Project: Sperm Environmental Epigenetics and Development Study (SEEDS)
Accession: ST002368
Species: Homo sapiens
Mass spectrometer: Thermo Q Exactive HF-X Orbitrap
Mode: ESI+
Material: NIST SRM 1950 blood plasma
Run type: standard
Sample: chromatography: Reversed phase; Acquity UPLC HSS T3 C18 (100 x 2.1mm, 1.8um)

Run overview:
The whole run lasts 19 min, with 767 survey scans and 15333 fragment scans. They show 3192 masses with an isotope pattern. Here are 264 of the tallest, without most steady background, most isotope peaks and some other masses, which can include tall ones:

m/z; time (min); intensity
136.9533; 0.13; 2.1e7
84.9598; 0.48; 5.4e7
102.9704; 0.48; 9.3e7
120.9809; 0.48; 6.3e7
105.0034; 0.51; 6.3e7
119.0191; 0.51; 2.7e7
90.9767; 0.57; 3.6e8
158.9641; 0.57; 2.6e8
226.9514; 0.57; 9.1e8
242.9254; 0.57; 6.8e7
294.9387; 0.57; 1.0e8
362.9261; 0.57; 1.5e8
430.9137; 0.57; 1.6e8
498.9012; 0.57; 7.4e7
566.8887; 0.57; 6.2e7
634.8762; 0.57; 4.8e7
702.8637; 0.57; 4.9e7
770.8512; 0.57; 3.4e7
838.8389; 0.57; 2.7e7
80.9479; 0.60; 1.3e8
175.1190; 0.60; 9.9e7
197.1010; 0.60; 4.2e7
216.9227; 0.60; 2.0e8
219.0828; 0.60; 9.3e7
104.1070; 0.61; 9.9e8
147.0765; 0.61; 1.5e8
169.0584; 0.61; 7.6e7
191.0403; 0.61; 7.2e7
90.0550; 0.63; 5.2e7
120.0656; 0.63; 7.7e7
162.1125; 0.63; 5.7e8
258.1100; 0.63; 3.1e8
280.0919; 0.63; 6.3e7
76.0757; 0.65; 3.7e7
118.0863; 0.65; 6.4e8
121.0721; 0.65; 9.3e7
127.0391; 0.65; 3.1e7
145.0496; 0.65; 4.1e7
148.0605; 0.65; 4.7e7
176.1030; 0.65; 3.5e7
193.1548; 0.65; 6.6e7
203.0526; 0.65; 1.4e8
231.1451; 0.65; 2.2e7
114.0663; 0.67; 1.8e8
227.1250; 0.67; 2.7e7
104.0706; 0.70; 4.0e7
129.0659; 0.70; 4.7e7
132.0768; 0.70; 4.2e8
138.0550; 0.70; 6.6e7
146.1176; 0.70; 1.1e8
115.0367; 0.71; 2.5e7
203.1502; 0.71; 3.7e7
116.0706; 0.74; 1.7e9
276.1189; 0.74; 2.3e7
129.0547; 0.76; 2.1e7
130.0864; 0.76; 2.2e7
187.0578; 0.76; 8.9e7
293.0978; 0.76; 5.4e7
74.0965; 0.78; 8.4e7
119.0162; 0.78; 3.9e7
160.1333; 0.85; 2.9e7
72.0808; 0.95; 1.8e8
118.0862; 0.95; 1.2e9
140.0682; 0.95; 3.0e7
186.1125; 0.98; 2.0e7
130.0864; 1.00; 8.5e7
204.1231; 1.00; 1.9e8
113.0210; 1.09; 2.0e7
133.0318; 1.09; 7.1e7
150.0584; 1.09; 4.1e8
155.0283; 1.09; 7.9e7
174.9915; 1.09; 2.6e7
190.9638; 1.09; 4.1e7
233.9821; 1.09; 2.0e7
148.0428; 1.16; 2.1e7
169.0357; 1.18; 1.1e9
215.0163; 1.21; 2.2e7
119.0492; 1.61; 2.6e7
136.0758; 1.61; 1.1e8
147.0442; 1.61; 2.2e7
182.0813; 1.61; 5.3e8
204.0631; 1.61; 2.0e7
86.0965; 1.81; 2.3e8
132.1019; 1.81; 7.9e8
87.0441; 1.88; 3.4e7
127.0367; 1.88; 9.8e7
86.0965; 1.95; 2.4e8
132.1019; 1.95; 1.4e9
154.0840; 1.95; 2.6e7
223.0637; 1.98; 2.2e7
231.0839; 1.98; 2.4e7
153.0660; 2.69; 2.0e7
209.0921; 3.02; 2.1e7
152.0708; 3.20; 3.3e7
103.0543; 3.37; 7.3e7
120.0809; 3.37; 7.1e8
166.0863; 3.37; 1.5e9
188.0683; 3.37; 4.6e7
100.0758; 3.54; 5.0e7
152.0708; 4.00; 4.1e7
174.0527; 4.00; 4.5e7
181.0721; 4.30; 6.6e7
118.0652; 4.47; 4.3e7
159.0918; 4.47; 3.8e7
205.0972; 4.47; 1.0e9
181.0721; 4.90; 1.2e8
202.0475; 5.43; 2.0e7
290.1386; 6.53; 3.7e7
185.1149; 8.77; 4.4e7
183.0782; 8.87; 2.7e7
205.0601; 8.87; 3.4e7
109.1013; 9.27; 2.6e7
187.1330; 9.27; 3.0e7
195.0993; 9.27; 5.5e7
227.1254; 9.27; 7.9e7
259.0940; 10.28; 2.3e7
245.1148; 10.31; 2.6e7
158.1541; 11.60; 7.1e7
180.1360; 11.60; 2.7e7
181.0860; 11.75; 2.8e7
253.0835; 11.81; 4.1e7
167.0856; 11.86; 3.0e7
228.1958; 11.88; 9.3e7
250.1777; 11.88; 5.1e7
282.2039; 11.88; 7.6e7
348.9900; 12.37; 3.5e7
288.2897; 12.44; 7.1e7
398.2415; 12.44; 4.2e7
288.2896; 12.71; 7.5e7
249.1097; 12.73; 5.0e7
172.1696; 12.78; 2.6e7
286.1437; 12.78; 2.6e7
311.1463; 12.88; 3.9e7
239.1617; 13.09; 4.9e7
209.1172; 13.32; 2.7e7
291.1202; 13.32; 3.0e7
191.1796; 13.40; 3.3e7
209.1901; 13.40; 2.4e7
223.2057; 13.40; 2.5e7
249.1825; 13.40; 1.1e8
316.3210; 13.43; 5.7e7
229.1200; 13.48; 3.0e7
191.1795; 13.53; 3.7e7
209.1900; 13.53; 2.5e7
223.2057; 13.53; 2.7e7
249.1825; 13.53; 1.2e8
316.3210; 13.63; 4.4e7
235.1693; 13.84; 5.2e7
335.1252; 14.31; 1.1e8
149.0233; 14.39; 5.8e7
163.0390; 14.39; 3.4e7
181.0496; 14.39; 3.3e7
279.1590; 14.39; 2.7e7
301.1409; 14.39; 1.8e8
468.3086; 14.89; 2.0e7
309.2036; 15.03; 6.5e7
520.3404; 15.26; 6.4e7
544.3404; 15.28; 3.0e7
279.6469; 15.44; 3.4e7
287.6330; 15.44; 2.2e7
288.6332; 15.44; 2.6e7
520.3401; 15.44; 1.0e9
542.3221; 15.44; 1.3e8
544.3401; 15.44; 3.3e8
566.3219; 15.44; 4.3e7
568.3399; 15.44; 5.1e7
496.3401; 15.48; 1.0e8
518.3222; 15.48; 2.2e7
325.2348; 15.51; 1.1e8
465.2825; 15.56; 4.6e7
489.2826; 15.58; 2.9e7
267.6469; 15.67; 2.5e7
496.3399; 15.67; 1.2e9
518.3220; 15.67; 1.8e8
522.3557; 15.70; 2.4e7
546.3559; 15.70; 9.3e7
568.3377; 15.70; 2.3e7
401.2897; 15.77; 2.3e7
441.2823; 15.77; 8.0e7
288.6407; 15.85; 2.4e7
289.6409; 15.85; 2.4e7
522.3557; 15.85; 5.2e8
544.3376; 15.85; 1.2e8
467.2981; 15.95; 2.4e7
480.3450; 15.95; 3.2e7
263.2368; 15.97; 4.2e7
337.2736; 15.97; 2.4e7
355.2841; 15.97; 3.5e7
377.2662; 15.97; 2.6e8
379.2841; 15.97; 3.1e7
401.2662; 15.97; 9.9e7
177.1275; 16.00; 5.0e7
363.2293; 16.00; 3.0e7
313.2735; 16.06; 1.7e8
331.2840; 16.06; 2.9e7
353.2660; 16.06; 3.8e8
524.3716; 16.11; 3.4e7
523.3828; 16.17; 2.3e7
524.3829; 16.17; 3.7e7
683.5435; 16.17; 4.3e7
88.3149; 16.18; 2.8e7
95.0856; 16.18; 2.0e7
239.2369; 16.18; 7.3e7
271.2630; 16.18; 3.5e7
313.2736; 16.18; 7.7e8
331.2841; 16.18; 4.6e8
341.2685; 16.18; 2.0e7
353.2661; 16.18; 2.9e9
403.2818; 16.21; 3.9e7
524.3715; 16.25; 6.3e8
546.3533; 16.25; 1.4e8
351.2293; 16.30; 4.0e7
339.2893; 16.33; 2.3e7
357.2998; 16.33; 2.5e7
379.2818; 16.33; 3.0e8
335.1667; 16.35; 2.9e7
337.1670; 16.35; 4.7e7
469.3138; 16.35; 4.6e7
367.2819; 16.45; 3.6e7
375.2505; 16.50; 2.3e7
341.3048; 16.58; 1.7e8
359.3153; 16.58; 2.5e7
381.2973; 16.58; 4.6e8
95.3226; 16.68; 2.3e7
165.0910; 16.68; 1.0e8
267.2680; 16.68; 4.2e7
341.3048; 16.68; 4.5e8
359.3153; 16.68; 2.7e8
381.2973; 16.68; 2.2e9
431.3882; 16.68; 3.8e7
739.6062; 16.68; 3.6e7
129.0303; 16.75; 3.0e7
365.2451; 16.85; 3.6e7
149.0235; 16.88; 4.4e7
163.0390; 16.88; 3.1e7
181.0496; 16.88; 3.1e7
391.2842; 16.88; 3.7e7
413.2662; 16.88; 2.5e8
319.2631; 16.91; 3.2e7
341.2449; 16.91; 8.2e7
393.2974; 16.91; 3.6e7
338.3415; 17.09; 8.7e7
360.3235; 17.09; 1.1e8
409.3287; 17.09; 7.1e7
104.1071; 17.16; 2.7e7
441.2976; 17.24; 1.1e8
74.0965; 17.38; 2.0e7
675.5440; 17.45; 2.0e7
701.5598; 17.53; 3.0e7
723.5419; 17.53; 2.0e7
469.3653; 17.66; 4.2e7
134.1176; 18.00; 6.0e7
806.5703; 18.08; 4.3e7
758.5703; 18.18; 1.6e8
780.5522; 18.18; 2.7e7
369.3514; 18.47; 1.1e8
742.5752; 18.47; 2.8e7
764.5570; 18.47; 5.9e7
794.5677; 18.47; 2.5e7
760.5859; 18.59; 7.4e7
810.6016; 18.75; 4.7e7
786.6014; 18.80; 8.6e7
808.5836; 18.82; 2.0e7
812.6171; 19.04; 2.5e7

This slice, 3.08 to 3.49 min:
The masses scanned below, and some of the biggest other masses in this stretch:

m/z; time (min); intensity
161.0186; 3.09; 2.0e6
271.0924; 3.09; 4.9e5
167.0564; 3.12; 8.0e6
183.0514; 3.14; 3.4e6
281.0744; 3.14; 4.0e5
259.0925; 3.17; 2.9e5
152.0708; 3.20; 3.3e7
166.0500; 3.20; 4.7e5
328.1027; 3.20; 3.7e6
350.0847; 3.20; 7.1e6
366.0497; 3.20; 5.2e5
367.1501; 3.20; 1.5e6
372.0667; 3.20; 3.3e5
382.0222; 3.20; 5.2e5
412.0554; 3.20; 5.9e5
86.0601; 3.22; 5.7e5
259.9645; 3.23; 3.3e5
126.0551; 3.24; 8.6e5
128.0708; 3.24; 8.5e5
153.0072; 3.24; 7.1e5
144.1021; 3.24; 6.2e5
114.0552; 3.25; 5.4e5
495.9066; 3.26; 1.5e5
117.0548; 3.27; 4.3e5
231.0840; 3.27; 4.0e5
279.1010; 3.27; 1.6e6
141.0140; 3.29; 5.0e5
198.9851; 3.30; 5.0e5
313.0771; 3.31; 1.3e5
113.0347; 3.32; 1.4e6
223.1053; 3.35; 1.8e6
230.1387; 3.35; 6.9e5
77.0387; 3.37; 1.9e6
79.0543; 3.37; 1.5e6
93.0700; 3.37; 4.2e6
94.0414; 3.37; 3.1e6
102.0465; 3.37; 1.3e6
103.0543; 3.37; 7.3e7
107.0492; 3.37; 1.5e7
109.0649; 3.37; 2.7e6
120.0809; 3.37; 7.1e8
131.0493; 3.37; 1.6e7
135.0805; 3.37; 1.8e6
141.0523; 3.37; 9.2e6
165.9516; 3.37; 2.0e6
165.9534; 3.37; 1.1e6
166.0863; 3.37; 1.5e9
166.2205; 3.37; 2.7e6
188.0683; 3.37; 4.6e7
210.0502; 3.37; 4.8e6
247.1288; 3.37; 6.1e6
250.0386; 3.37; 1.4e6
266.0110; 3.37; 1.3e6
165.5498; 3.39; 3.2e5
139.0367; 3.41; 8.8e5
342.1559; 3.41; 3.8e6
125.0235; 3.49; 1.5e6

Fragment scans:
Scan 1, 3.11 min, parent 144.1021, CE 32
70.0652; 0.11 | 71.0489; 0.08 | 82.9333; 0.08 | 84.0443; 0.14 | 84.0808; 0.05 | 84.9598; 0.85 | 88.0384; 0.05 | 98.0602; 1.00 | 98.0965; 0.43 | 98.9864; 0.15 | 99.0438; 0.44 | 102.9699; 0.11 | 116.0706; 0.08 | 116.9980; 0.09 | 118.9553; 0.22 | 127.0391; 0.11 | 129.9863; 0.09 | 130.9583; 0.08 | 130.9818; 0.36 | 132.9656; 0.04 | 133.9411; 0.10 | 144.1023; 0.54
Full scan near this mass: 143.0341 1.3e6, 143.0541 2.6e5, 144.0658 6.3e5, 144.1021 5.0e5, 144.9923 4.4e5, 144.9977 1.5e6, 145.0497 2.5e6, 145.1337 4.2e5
Ion formula C7H14NO2+; adduct and structure open.
Peak assignments: 144.1023: C7H14NO2+ precursor; 116.0706: C5H10NO2+ loss of C2H4; 99.0438: C5H7O2+ loss of C2H7N; 98.0965: C6H12N+ loss of CH2O2; 98.0602: C5H8NO+ loss of C2H6O; 88.0384: C3H6NO2+ loss of C4H8; 84.0808: C5H10N+ loss of C2H4O2; 84.0443: C4H6NO+ loss of C3H8O; 71.0489: C4H7O+ loss of C3H7NO; 70.0652: C4H8N+ loss of C3H6O2

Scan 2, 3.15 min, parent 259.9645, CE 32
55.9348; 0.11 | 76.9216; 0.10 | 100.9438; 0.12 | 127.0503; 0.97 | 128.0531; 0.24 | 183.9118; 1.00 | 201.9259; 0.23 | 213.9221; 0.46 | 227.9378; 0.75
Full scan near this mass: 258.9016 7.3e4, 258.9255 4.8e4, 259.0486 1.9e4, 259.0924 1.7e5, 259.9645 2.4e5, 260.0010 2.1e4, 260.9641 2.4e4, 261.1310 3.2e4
Reads as inorganic or metal-containing ion.

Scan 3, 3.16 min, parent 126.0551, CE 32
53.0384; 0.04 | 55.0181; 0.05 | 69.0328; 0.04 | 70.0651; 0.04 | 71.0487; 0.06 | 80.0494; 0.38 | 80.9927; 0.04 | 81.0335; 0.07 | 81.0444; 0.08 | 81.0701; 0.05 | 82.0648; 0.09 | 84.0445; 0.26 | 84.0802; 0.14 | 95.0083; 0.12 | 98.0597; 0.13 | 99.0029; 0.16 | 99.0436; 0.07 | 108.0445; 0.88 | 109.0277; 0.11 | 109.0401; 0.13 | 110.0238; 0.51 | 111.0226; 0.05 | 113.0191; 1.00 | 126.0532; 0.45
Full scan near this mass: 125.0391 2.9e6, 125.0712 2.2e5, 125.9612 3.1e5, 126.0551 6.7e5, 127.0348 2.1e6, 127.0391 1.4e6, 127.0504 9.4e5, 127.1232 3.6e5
Ion formula C6H8NO2+; adduct and structure open. The spectrum may be mixed.
Peak assignments: 110.0238: C5H4NO2+ loss of CH4; 109.0277: C6H5O2+ loss of NH3; 108.0445: C6H6NO+ loss of H2O; 99.0436: C5H7O2+ loss of HCN; 98.0597: C5H8NO+ loss of CO; 84.0445: C4H6NO+ loss of C2H2O; 82.0648: C5H8N+ loss of CO2; 81.0335: C5H5O+ loss of CH3NO; 80.0494: C5H6N+ loss of CH2O2; 71.0487: C4H7O+ loss of C2HNO; 69.0328: C4H5O+ loss of C2H3NO; 55.0181: C3H3O+ loss of C3H5NO

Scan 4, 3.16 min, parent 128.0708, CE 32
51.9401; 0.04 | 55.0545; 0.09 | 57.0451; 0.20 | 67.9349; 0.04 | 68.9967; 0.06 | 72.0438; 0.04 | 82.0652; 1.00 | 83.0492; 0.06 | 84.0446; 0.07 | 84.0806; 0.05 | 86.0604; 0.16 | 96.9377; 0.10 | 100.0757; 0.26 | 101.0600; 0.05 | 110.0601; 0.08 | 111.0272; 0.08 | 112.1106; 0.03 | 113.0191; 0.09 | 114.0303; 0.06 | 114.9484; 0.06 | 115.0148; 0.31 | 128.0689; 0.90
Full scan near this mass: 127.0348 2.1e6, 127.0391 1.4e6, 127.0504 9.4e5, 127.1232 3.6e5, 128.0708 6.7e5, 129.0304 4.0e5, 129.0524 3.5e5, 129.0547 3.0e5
Precursor loses CH2O2 to 82.0652. Small ions: 110.0601 C6H8NO+, 100.0757 C5H10NO+, 86.0604 C4H8NO+, 84.0446 C4H6NO+, 83.0492 C5H7O+, 82.0652 C5H8N+, 57.0451 C2H5N2+, 55.0545 C4H7+. The spectrum may be mixed.

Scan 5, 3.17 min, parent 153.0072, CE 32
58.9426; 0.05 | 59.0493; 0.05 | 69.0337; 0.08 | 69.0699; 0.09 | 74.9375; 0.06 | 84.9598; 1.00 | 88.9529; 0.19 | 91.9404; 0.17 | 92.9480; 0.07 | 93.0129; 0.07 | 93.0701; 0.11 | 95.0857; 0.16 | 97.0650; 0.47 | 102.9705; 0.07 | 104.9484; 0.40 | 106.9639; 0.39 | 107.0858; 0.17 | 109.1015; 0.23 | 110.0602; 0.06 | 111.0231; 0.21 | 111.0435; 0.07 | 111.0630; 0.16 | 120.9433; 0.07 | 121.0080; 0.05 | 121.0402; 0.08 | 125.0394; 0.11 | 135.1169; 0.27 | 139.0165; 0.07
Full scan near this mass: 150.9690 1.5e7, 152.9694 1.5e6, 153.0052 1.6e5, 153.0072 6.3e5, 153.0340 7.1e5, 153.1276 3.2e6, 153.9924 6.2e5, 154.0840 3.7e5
Unknown. The spectrum may be mixed.

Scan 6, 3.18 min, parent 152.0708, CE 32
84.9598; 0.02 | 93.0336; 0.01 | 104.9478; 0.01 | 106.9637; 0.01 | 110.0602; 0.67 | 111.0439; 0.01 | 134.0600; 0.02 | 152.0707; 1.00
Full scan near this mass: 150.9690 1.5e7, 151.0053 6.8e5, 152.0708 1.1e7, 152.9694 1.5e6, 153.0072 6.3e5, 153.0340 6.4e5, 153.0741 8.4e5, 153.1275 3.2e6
Ion formula C8H10NO2+; adduct and structure open.
Peak assignments: 152.0707: C8H10NO2+ precursor; 110.0602: C6H8NO+ loss of C2H2O

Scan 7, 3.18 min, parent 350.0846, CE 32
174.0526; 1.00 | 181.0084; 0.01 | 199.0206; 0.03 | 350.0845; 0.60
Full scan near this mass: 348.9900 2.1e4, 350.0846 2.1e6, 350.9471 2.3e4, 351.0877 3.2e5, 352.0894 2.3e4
Likely Acetaminophen glucuronide, CC(=O)Nc1ccc(OC2OC(C(=O)O)C(O)C(O)C2O)cc1 or a close isomer (C14H17NO8, [M+Na]+).
Peak assignments: 350.0845: C14H17NNaO8+ precursor; 174.0526: C8H9NNaO2+

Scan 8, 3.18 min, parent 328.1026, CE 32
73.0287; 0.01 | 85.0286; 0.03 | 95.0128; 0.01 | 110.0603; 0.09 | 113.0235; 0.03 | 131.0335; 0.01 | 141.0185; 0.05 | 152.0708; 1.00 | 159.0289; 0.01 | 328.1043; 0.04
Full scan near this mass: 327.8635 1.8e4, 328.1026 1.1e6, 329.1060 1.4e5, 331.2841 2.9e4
Elutes with scan 7, and the two masses fit one molecule, C14H17NO8, as [M+Na]+ there and [M+H]+ here. Putatively Acetaminophen glucuronide (C14H17NO8, [M+H]+): CC(=O)Nc1ccc(OC2OC(C(=O)O)C(O)C(O)C2O)cc1 A positional isomer or stereoisomer could give the same spectrum.
Peak assignments: 328.1043: C14H18NO8+ precursor; 159.0289: C6H7O5+; 152.0708: C8H10NO2+; 141.0185: C6H5O4+; 131.0335: C5H7O4+; 113.0235: C5H5O3+; 110.0603: C6H8NO+; 95.0128: C5H3O2+; 85.0286: C4H5O2+; 73.0287: C3H5O2+

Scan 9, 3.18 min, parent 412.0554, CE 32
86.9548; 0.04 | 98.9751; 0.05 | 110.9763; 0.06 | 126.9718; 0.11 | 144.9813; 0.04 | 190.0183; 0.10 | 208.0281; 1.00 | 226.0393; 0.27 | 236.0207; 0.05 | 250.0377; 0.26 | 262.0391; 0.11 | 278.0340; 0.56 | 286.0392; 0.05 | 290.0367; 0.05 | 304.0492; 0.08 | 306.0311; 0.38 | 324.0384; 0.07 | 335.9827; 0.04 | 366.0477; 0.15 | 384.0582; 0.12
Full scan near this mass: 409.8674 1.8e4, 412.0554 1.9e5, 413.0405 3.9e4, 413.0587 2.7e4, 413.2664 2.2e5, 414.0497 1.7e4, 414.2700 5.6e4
No annotation.

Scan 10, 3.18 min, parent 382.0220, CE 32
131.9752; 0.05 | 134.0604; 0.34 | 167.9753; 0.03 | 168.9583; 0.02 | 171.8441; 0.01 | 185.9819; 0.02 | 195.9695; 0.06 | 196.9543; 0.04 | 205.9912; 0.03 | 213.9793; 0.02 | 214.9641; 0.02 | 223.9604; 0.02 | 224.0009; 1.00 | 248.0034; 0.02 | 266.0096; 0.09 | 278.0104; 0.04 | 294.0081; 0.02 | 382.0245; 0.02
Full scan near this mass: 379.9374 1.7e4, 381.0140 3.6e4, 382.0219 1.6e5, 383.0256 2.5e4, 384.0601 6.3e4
No confident match or formula.

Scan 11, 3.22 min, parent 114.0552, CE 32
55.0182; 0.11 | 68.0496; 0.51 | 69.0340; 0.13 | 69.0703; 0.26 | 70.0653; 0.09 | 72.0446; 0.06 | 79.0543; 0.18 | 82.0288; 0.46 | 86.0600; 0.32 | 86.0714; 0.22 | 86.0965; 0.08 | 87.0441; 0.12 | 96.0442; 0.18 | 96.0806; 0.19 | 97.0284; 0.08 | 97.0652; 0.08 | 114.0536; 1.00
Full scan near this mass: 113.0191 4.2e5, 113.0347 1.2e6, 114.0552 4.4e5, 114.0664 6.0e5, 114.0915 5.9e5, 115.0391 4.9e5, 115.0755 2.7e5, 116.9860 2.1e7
Likely formula C5H7NO2 ([M+H]+, ion C5H8NO2+).
Peak assignments: 97.0284: C5H5O2+ loss of NH3; 96.0442: C5H6NO+ loss of H2O; 87.0441: C4H7O2+ loss of HCN; 86.0600: C4H8NO+ loss of CO; 82.0288: C4H4NO+ loss of CH4O; 72.0446: C3H6NO+ loss of C2H2O; 70.0653: C4H8N+ loss of CO2; 69.0340: C4H5O+ loss of CH3NO; 68.0496: C4H6N+ loss of CH2O2; 55.0182: C3H3O+ loss of C2H5NO
Chance of each structure for C5H7NO2 [M+H]+: N-Methylsuccinimide, CN1C(=O)CCC1=O: 0.12; none of these: 0.88

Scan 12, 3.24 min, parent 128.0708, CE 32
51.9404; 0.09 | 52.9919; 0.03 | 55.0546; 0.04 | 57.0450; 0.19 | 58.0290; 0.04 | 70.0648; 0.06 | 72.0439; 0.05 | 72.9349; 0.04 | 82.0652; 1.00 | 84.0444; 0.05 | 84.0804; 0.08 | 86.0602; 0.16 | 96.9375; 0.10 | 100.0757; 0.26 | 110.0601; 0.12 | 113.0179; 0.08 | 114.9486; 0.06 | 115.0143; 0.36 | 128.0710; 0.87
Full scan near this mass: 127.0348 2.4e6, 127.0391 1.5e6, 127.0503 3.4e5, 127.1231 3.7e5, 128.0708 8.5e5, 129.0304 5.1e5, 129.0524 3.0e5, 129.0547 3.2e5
Ion formula C6H10NO2+; adduct and structure open. Class: Carboxylic acids and derivatives.
Peak assignments: 128.0710: C6H10NO2+ precursor; 110.0601: C6H8NO+ loss of H2O; 100.0757: C5H10NO+ loss of CO; 86.0602: C4H8NO+ loss of C2H2O; 84.0804: C5H10N+ loss of CO2; 84.0444: C4H6NO+ loss of C2H4O; 82.0652: C5H8N+ loss of CH2O2; 72.0439: C3H6NO+ loss of C3H4O; 70.0648: C4H8N+ loss of C2H2O2; 55.0546: C4H7+ loss of C2H3NO2
Chance of each structure: 2,3,4,5-tetrahydropyridine-2-carboxylic acid, O=C(O)C1CCCC=N1 as [M+H]+: 0.12; O=C(O)C1CCC(O)CN1 as [M+H-H2O]+: 0.06; Allysine, NC(CCCC=O)C(=O)O as [M+H-H2O]+: 0.04; none of these: 0.78

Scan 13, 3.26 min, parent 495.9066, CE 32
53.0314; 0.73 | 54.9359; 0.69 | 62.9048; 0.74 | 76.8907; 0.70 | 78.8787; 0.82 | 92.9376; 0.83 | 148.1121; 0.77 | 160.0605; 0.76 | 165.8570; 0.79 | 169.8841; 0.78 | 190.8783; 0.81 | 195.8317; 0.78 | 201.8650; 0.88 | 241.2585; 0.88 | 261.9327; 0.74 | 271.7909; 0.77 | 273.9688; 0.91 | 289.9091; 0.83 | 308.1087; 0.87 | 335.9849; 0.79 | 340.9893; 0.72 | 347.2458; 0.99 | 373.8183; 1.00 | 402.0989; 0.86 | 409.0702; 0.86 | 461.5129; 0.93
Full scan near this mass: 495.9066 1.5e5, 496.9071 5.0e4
Reads as inorganic or metal-containing ion.

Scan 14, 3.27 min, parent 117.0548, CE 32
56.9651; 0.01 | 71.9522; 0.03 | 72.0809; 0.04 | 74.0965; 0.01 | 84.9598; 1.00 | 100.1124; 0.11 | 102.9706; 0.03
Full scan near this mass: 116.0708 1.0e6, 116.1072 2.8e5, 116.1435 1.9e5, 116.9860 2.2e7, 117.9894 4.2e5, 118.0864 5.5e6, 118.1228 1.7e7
Best ion formula, uncertain: C5H9O3+. Possibly formed in the source. Some main peaks are unassigned, so the spectrum may be mixed. The spectrum may be mixed.

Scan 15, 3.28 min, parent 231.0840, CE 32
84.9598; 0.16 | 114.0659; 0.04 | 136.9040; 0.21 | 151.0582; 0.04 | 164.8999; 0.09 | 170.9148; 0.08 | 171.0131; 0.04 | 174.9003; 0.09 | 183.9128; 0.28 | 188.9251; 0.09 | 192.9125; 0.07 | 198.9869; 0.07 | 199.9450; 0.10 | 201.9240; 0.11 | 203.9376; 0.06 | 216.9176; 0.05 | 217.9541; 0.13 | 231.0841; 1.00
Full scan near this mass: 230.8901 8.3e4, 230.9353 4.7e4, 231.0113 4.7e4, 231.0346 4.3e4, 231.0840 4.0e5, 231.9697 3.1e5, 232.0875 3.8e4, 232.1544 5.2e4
Reads as inorganic or metal-containing ion.

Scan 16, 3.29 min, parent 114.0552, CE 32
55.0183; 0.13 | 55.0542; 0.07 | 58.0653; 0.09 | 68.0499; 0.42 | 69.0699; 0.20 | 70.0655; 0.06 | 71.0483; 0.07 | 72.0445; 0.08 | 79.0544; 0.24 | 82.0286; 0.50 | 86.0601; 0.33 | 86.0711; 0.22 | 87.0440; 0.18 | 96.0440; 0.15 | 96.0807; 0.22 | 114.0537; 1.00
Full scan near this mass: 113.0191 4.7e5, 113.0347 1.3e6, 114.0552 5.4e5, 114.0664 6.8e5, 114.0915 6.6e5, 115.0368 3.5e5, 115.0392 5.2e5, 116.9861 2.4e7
Likely formula C5H7NO2 ([M+H]+, ion C5H8NO2+).
Peak assignments: 96.0440: C5H6NO+ loss of H2O; 87.0440: C4H7O2+ loss of HCN; 86.0601: C4H8NO+ loss of CO; 82.0286: C4H4NO+ loss of CH4O; 72.0445: C3H6NO+ loss of C2H2O; 71.0483: C4H7O+ loss of HNCO; 70.0655: C4H8N+ loss of CO2; 68.0499: C4H6N+ loss of CH2O2; 58.0653: C3H8N+ loss of C2O2; 55.0542: C4H7+ loss of CHNO2; 55.0183: C3H3O+ loss of C2H5NO
Chance of each structure for C5H7NO2 [M+H]+: N-Methylsuccinimide, CN1C(=O)CCC1=O: 0.12; none of these: 0.88

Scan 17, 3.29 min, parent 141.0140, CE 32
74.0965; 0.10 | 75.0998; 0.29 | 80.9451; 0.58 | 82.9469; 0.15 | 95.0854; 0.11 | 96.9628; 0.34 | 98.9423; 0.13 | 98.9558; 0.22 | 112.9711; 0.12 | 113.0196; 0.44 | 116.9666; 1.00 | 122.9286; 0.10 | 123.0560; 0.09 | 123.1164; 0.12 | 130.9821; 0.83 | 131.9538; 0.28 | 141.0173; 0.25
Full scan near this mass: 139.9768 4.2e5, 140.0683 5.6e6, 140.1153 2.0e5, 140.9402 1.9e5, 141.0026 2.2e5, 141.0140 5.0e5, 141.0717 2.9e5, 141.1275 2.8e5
Reads as inorganic or metal-containing ion. The spectrum may be mixed.

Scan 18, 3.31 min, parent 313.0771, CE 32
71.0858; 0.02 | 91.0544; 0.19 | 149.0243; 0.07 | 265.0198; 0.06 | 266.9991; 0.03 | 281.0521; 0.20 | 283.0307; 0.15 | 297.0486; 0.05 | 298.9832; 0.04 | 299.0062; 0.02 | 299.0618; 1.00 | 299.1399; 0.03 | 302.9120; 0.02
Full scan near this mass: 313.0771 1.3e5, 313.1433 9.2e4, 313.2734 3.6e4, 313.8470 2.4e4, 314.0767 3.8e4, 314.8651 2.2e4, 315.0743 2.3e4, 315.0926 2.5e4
Small ions: 91.0544 C7H7+. The spectrum may be mixed.

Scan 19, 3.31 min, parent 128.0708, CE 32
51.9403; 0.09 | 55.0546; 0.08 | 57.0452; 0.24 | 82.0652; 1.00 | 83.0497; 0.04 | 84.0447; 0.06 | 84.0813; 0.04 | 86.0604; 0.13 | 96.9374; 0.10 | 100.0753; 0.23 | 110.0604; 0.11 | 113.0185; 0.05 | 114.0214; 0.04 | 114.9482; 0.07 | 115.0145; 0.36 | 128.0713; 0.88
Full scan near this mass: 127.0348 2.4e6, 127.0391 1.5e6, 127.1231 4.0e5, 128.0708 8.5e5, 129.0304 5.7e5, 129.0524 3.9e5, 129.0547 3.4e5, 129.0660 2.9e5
Ion formula C6H10NO2+; adduct and structure open.
Peak assignments: 128.0713: C6H10NO2+ precursor; 110.0604: C6H8NO+ loss of H2O; 100.0753: C5H10NO+ loss of CO; 86.0604: C4H8NO+ loss of C2H2O; 84.0447: C4H6NO+ loss of C2H4O; 82.0652: C5H8N+ loss of CH2O2; 55.0546: C4H7+ loss of C2H3NO2
Chance of each structure: 2,3,4,5-tetrahydropyridine-2-carboxylic acid, O=C(O)C1CCCC=N1 as [M+H]+: 0.12; O=C(O)C1CCC(O)CN1 as [M+H-H2O]+: 0.06; Allysine, NC(CCCC=O)C(=O)O as [M+H-H2O]+: 0.04; none of these: 0.78

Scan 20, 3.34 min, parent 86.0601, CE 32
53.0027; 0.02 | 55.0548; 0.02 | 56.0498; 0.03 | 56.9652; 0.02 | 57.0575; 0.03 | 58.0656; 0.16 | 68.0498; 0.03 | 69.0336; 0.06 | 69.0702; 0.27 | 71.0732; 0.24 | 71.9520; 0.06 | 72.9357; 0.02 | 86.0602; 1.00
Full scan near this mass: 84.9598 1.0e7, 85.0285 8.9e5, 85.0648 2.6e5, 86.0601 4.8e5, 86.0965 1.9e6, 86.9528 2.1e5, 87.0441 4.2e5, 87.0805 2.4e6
Ion formula C4H8NO+; adduct and structure open. Possibly formed in the source. The spectrum may be mixed.

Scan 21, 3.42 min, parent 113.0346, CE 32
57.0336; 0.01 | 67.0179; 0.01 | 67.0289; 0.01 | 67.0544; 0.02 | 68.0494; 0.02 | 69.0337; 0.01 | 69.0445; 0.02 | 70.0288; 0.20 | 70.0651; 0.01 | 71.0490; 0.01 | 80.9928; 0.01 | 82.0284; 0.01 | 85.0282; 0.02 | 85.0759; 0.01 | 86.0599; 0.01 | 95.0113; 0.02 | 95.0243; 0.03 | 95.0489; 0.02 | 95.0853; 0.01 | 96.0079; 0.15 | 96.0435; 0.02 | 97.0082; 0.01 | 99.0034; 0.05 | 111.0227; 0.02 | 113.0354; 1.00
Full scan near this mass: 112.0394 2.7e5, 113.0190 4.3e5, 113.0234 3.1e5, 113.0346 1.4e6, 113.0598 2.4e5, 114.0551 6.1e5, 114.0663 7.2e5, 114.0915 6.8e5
[M+H]+ of C4H4N2O2; best candidate, uncertain: Uracil, O=c1cc[nH]c(=O)[nH]1. The spectrum may be mixed.
Peak assignments: 113.0354: C4H5N2O2+ precursor; 96.0079: C4H2NO2+ loss of NH3; 95.0243: C4H3N2O+ loss of H2O; 70.0288: C3H4NO+ loss of HNCO; 69.0445: C3H5N2+ loss of CO2; 67.0289: C3H3N2+ loss of CH2O2; 57.0336: C3H5O+ loss of CN2O
Chance of each structure for C4H4N2O2 [M+H]+: Uracil, O=c1cc[nH]c(=O)[nH]1: 0.67; none of these: 0.33

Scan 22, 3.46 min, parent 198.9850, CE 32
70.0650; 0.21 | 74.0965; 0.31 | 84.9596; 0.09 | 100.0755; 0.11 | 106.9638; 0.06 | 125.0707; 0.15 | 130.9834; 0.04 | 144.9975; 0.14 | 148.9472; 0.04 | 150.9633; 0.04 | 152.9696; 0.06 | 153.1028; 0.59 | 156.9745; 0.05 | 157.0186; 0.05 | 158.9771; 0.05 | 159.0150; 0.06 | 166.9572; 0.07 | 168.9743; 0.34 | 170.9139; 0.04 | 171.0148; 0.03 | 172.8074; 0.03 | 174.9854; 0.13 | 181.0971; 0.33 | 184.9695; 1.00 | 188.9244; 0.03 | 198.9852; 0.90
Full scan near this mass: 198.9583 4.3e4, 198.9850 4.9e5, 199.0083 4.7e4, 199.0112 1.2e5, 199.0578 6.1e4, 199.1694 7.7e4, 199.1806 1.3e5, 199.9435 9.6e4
Reads as inorganic or metal-containing ion. This scan alone may not settle the call. The spectrum may be mixed.

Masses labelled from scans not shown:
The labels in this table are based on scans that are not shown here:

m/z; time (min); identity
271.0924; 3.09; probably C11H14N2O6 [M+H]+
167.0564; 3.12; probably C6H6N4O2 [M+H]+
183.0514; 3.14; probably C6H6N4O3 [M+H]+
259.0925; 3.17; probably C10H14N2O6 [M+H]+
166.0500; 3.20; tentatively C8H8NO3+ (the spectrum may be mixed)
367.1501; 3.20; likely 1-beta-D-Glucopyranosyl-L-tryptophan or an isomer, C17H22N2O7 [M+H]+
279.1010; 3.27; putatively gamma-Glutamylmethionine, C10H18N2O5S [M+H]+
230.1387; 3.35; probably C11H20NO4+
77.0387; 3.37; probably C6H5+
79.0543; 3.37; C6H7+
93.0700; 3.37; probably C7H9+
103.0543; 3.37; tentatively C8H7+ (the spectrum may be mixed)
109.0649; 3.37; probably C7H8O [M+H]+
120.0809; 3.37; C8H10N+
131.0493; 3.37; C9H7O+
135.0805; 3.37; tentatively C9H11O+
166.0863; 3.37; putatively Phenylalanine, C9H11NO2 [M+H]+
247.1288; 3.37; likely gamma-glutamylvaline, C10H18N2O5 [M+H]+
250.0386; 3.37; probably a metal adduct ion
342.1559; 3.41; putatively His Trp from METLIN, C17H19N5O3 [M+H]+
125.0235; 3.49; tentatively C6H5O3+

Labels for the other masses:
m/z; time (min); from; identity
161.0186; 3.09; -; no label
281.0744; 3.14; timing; probably [M+Na]+ of the molecule that gives 259.0925 (C10H14N2O6)
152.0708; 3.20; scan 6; C8H10NO2+
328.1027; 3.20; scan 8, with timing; probably [M+H]+ of the molecule that gives 350.0847 (likely Acetaminophen glucuronide or an isomer)
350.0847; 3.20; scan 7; likely Acetaminophen glucuronide or an isomer, C14H17NO8 [M+Na]+
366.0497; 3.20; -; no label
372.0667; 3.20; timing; probably [M+2Na-H]+ of the molecule that gives 350.0847 (likely Acetaminophen glucuronide or an isomer)
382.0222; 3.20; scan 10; no label
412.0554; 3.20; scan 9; no label
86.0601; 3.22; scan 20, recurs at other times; probably C4H8NO+ (the spectrum may be mixed) (perhaps background, or a peak's tail)
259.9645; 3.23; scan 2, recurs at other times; probably an inorganic or metal-containing ion (perhaps background, or a peak's tail)
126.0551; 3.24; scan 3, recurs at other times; C6H8NO2+ (the spectrum may be mixed) (perhaps background, or a peak's tail)
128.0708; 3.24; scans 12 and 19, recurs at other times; C6H10NO2+ (perhaps background, or a peak's tail)
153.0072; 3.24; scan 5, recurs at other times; no label (perhaps background, or a peak's tail)
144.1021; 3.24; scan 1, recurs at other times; C7H14NO2+ (perhaps background, or a peak's tail)
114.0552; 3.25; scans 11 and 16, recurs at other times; probably C5H7NO2 [M+H]+ (perhaps background, or a peak's tail)
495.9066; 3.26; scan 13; probably an inorganic or metal-containing ion
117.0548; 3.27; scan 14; tentatively C5H9O3+ (the spectrum may be mixed)
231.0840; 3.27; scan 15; probably an inorganic or metal-containing ion
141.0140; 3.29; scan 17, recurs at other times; probably an inorganic or metal-containing ion (perhaps background, or a peak's tail)
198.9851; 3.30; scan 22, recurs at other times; probably an inorganic or metal-containing ion (perhaps background, or a peak's tail)
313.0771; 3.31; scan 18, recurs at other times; no label (perhaps background, or a peak's tail)
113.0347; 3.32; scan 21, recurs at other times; tentatively Uracil, C4H4N2O2 [M+H]+ (the spectrum may be mixed) (perhaps background, or a peak's tail)
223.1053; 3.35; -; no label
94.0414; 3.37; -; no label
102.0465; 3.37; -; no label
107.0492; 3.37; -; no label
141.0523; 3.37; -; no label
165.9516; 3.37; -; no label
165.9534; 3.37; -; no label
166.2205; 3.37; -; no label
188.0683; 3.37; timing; probably [M+Na]+ of the molecule that gives 166.0863 (putatively Phenylalanine)
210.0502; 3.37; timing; probably [M+2Na-H]+ of the molecule that gives 166.0863 (putatively Phenylalanine)
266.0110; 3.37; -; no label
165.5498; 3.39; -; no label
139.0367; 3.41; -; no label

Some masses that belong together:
- At 3.17 min, 2 masses probably come from one molecule, C10H14N2O6: 259.0925 [M+H]+ and 281.0744 [M+Na]+.
- At 3.20 min, 3 masses probably come from one molecule, likely Acetaminophen glucuronide or an isomer (C14H17NO8): 350.0847 [M+Na]+, 328.1027 [M+H]+ and 372.0667 [M+2Na-H]+.
- At 3.37 min, 3 masses probably come from one molecule, putatively Phenylalanine (C9H11NO2): 166.0863 [M+H]+, 188.0683 [M+Na]+ and 210.0502 [M+2Na-H]+.